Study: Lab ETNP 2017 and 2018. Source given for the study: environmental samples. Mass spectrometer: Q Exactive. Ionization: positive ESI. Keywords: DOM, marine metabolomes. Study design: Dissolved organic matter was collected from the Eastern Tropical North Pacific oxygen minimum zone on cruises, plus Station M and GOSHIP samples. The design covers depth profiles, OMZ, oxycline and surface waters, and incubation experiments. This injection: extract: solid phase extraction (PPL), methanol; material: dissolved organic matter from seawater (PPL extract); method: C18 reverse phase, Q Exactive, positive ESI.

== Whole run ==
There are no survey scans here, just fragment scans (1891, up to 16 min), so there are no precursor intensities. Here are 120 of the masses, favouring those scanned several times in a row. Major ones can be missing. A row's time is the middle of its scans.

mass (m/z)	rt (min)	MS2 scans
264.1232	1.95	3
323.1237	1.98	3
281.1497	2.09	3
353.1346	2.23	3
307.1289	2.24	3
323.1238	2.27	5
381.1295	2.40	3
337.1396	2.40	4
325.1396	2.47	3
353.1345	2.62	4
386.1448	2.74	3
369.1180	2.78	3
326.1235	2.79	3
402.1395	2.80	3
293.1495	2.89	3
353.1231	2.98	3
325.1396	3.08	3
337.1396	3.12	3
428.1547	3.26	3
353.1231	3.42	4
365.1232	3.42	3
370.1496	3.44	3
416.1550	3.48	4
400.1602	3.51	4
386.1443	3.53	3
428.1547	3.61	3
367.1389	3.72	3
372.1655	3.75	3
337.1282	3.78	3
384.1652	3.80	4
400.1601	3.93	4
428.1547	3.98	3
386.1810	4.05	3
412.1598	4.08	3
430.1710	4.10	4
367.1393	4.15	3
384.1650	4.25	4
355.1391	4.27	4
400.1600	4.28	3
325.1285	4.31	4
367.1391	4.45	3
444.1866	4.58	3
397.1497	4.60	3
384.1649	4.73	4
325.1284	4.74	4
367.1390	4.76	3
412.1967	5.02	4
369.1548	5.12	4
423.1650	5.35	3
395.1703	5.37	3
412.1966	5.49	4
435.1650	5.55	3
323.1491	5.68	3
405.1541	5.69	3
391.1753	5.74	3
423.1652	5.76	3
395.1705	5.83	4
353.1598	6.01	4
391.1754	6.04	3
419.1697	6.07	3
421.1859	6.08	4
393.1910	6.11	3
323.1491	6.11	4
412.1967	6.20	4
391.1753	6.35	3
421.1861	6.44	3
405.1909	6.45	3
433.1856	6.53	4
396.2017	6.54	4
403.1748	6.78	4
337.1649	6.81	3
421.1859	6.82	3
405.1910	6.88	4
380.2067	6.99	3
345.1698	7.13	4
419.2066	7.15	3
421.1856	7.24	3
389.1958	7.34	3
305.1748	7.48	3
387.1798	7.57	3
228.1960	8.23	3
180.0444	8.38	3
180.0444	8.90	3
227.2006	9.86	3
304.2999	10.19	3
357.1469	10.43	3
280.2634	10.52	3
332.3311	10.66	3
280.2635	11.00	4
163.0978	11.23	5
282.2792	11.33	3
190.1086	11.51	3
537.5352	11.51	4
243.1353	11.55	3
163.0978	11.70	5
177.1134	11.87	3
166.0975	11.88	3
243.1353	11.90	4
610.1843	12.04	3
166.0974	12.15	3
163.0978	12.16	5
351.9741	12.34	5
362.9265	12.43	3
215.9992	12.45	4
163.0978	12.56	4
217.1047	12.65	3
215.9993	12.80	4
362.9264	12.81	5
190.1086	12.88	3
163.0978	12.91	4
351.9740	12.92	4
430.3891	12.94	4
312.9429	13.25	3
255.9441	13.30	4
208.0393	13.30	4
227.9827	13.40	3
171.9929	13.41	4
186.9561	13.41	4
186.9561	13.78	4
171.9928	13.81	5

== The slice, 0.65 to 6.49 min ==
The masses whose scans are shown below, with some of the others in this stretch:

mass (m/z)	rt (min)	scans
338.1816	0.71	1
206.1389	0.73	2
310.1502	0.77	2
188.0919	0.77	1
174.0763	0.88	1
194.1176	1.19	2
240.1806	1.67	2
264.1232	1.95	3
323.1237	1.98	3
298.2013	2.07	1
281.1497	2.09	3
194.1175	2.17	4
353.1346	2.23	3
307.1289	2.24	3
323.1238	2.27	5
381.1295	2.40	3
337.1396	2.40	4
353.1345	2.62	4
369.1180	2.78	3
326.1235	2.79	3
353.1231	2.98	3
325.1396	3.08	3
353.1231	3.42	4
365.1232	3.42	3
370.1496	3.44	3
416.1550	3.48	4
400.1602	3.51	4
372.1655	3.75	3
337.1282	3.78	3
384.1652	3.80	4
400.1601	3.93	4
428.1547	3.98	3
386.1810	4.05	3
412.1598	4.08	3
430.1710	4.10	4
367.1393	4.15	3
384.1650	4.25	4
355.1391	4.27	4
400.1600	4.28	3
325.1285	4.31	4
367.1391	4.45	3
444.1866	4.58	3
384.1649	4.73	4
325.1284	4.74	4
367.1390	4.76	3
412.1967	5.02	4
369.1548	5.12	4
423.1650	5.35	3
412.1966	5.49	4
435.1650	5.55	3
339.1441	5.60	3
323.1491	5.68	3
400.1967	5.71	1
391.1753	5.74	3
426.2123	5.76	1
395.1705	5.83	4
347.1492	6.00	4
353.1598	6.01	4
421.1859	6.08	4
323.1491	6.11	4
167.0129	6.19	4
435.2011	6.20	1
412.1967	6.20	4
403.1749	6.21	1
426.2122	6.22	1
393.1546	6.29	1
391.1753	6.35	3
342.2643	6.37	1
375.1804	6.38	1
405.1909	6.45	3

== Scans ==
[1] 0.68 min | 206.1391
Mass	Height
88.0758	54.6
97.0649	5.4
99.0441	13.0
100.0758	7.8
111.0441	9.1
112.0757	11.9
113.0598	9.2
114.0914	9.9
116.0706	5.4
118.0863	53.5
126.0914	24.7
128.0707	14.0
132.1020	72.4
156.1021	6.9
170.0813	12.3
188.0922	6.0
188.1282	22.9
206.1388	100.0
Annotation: Ion formula C9H20NO4+; adduct and structure open. Confidence 1.00.

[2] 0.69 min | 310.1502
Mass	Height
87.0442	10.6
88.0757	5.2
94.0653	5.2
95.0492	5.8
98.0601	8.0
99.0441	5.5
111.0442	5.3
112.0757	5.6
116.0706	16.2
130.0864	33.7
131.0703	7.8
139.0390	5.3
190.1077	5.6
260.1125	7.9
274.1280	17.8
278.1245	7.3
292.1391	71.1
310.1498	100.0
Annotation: C12H24NO8+; most likely C12H23NO8 as [M+H]+. No structure assigned. Confidence 0.97.

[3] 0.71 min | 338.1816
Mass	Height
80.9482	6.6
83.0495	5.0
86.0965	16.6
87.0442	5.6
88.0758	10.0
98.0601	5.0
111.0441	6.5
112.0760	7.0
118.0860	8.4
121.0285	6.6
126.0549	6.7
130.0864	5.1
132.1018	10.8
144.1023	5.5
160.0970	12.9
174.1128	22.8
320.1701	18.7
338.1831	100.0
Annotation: C14H28NO8+; most likely C14H27NO8 as [M+H]+. No structure assigned. Confidence 0.92. Likely class: Organooxygen compounds.

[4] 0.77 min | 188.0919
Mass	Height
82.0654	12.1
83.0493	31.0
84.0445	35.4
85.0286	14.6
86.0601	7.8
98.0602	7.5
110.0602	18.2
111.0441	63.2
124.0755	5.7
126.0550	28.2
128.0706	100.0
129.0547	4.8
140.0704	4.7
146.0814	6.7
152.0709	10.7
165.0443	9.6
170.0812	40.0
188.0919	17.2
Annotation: Ion formula C8H14NO4+; adduct and structure open. Confidence 1.00. Likely class: Organooxygen compounds.

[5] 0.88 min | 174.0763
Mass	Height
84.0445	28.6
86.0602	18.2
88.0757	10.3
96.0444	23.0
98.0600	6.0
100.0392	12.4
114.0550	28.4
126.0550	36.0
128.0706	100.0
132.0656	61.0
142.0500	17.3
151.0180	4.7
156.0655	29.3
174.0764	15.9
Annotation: C7H12NO4+; most likely C7H11NO4 as [M+H]+. No structure assigned. Confidence 0.97.

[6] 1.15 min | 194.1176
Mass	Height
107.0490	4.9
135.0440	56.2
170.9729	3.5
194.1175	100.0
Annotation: Ion formula C11H16NO2+; adduct and structure open. Confidence 0.99.

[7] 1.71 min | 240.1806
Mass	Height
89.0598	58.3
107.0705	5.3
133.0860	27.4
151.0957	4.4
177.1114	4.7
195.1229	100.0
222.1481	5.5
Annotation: C10H26NO5+; most likely C10H22O5 as [M+NH4]+. No structure assigned. Confidence 0.94. Likely class: Organooxygen compounds.
Ranked candidates for C10H22O5 [M+NH4]+: 43% 3,6,9,12-Tetraoxatetradecan-1-ol, CCOCCOCCOCCOCCO | 57% not listed

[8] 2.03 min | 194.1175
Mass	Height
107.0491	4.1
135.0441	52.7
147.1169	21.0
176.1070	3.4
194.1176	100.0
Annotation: Ion formula C11H16NO2+; adduct and structure open. Confidence 1.00.

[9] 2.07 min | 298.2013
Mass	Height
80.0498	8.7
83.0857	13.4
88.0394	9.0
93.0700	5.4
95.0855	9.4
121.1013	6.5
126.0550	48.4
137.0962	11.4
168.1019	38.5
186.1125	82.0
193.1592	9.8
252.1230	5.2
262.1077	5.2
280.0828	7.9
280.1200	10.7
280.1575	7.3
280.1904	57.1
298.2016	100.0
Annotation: Ion formula C16H28NO4+; adduct and structure open. Confidence 1.00.

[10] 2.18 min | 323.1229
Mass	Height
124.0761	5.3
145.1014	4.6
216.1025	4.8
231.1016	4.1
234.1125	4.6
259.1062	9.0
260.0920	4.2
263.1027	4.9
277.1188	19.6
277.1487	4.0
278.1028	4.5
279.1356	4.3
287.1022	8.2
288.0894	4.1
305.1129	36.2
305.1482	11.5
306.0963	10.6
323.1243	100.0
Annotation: Ion formula C15H19N2O6+; adduct and structure open. Confidence 0.99.

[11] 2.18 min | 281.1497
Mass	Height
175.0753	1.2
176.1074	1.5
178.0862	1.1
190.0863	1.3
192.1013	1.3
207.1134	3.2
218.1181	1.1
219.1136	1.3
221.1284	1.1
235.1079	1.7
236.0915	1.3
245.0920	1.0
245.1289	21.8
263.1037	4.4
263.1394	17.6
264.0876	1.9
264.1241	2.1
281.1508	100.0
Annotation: Ion formula C14H21N2O4+; adduct and structure open. Confidence 0.99.
Ranked candidates for C14H20N2O4 [M+H]+: 15% NCCCC(NC(Cc1ccccc1)C(=O)O)C(=O)O | 9% 2,5-bis(propylamino)terephthalic acid, CCCNc1cc(C(=O)O)c(NCCC)cc1C(=O)O | 76% not listed

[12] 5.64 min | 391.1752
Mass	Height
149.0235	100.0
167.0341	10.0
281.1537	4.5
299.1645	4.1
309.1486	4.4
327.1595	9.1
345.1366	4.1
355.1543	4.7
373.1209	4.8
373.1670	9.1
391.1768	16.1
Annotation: C21H27O7+; most likely C21H26O7 as [M+H]+. No structure assigned. Confidence 0.77.
Ranked candidates for C21H26O7 [M+H]+: 24% Salvinorin B, COC(=O)C1CC(O)C(=O)C2C1(C)CCC1C(=O)OC(c3ccoc3)CC12C | 10% C=C1CC23CC1(O)CCC2C12C=COC(O1)C(C)(C(=O)OC)C2C3C(=O)OC | 6% CCOC(=O)C1CC(O)CC2C1C1CC3(OC(c4ccoc4)CC23C)C(=O)O1 | 60% not listed

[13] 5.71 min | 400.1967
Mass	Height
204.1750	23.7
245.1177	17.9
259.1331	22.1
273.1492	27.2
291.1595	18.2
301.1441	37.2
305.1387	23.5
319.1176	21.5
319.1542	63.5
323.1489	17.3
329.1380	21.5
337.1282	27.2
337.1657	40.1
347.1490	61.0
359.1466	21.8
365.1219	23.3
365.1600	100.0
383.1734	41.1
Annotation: Ion formula C19H30NO8+; adduct and structure open. Confidence 1.00.

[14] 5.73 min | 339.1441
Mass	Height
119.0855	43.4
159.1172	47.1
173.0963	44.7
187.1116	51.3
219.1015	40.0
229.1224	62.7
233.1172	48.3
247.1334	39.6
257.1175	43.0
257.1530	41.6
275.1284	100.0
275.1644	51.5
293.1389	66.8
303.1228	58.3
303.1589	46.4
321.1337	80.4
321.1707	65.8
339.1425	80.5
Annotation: C17H23O7+; most likely C17H22O7 as [M+H]+. No structure assigned. Confidence 0.92.

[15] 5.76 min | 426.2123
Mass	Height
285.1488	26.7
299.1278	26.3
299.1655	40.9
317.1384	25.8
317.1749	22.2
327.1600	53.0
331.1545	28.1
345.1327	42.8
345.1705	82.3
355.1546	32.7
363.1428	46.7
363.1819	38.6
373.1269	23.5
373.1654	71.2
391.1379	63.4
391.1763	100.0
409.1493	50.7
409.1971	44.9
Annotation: C21H32NO8+; most likely C21H28O8 as [M+NH4]+. No structure assigned. Confidence 0.90.

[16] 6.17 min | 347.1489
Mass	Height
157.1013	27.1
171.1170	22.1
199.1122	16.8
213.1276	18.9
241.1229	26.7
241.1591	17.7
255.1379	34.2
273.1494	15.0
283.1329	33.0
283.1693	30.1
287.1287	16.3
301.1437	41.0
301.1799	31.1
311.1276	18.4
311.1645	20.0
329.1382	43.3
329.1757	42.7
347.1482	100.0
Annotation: C19H23O6+; most likely C19H22O6 as [M+H]+. No structure assigned. Confidence 0.78.
Ranked candidates for C19H22O6 [M+H]+: 17% Gibberellic acid, C=C1CC23CC1(O)CCC2C12C=CC(O)C(C)(C(=O)O1)C2C3C(=O)O | 6% Ponalactone A, CC(C)C1OC(=O)C=C2C1=CC1OC(=O)C3(C)C(O)C4OC4C2(C)C13 | 77% not listed

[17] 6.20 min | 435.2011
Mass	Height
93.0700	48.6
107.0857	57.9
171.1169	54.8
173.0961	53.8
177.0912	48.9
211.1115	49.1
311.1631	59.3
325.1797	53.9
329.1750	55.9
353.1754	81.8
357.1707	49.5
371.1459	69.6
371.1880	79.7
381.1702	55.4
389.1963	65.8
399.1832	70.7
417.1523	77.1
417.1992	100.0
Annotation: Ion formula probably C23H31O8+. Confidence 0.84.

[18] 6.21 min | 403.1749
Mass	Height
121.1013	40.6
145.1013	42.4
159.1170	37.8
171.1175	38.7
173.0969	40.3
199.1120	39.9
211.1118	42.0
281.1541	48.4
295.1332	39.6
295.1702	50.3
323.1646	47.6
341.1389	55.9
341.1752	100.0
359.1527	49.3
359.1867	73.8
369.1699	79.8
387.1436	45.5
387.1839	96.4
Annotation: Likely metal adduct ion. Confidence 0.76.

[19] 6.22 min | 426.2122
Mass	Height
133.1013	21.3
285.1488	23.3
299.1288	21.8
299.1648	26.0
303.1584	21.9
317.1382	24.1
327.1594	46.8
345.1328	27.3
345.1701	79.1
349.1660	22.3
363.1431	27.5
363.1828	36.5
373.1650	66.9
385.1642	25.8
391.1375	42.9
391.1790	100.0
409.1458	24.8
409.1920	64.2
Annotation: C21H32NO8+; most likely C21H28O8 as [M+NH4]+. No structure assigned. Confidence 0.94.

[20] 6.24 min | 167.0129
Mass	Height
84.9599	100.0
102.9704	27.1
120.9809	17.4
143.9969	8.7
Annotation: Likely inorganic or metal-containing ion. Confidence 0.80.

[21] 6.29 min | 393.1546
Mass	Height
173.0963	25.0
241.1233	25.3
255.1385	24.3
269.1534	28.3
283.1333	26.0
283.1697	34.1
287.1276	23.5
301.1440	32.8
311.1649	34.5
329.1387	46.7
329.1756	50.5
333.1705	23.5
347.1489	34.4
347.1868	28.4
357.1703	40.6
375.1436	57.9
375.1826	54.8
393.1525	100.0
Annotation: C20H25O8+; most likely C20H24O8 as [M+H]+. No structure assigned. Confidence 0.89.

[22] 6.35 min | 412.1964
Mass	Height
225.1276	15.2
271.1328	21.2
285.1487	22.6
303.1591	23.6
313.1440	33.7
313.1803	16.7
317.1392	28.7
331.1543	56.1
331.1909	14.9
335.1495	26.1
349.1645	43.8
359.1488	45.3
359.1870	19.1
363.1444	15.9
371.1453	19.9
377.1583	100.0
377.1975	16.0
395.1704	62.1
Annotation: C20H30NO8+; most likely C20H26O8 as [M+NH4]+. No structure assigned. Confidence 0.97.

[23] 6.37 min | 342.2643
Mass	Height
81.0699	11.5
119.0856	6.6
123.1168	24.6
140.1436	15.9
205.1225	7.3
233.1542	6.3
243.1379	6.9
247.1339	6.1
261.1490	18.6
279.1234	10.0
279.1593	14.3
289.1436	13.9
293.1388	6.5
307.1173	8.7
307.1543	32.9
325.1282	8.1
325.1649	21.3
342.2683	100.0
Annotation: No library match. No confident formula. Low-mass fragments fit 140.1436 C9H18N+, 123.1168 C9H15+, 119.0856 C9H11+, 81.0699 C6H9+.

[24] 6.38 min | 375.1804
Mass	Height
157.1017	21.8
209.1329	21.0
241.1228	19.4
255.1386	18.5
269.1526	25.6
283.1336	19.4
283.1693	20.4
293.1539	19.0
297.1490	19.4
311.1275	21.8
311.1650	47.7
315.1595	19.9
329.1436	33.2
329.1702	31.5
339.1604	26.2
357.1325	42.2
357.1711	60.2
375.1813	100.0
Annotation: Ion formula C21H27O6+; adduct and structure open. Confidence 1.00.
Ranked candidates for C21H26O6 [M+H]+: 7% CC(C)C12OC1C1OC13C1(C)CCC4=C(COC4=O)C1CC1(C)OC13C2O | 6% CC(C)C12OC1C1OC13C1(OC1CC1(C)C4=C(CCC13C)C(=O)OC4)C2O | 5% CC1OC(=O)C2=C1C1CC3OC34C(O)C3(C(C)C)OC3C3OC34C1(C)CC2 | 5% CC1CCC2=C(COC2=O)C2CC3OC34C(O)C3(C(C)C)OC3C3OC34C12 | 5% CC(C)C12OC1C1OC13C1(C)CCC4=C(COC4=O)C1C1CC3(O1)C2(C)O | 72% not listed

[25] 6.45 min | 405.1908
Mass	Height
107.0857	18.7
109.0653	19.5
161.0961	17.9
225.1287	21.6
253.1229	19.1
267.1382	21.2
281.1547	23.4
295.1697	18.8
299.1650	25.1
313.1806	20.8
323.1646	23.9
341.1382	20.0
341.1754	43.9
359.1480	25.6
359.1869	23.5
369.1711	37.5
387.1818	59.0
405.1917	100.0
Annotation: C22H29O7+; most likely C22H28O7 as [M+H]+. No structure assigned. Confidence 0.83.

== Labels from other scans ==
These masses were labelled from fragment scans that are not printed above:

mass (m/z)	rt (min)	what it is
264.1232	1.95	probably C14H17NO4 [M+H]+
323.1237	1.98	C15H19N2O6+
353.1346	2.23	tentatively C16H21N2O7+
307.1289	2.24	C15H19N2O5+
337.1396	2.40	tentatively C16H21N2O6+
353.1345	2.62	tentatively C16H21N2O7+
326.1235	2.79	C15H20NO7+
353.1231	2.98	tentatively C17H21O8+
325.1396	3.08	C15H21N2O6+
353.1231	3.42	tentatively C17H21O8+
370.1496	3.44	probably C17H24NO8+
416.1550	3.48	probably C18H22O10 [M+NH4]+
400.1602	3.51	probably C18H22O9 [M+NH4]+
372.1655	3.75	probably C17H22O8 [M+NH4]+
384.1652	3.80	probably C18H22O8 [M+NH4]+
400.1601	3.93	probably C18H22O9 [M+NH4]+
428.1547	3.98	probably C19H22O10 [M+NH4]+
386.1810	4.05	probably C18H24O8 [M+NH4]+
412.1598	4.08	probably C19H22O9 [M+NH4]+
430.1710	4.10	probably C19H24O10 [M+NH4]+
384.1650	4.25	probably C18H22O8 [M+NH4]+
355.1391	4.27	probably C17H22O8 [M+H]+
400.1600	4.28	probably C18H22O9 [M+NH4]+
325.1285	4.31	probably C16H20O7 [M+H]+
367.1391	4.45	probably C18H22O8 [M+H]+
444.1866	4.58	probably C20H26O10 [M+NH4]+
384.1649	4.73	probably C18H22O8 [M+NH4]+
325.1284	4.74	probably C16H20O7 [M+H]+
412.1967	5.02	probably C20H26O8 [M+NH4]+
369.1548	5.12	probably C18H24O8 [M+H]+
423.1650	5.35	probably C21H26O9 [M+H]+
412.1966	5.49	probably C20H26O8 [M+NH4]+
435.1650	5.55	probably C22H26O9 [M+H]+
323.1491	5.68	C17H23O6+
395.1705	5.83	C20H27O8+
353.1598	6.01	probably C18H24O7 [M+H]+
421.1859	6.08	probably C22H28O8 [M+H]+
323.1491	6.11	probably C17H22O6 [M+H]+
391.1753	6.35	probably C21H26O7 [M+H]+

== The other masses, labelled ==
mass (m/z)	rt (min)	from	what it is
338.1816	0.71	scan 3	probably C14H27NO8 [M+H]+
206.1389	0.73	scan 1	C9H20NO4+
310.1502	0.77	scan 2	probably C12H23NO8 [M+H]+
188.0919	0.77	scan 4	C8H14NO4+
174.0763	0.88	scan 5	probably C7H11NO4 [M+H]+
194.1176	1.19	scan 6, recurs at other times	C11H16NO2+ (perhaps background, or a peak's tail)
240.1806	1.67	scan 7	probably C10H22O5 [M+NH4]+
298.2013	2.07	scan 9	C16H28NO4+
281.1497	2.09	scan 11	C14H21N2O4+
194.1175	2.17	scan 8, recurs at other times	C11H16NO2+ (perhaps background, or a peak's tail)
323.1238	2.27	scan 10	C15H19N2O6+
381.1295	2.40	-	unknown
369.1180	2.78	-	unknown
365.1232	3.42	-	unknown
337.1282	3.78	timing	probably [M+H-H2O]+ of the molecule that gives 372.1655 (C17H22O8)
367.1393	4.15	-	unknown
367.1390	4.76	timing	probably [M+H]+ of the molecule that gives 384.1649 (C18H22O8)
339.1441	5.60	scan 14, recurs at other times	probably C17H22O7 [M+H]+ (perhaps background, or a peak's tail)
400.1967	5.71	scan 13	C19H30NO8+
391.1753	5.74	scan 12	probably C21H26O7 [M+H]+
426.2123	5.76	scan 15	probably C21H28O8 [M+NH4]+
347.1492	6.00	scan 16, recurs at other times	probably C19H22O6 [M+H]+ (perhaps background, or a peak's tail)
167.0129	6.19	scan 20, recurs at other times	probably an inorganic or metal-containing ion (perhaps background, or a peak's tail)
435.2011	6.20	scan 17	tentatively C23H31O8+
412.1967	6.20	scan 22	probably C20H26O8 [M+NH4]+
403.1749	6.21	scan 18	probably a metal adduct ion
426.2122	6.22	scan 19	probably C21H28O8 [M+NH4]+
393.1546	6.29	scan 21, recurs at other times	probably C20H24O8 [M+H]+ (perhaps background, or a peak's tail)
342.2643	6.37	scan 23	unknown
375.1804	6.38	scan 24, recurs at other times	C21H27O6+ (perhaps background, or a peak's tail)
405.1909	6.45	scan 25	probably C22H28O7 [M+H]+

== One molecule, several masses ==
- At 3.75 min, 2 masses probably come from one molecule, C17H22O8: 372.1655 [M+NH4]+ and 337.1282 [M+H-H2O]+.
- At 4.73 min, 2 masses probably come from one molecule, C18H22O8: 384.1649 [M+NH4]+ and 367.1390 [M+H]+.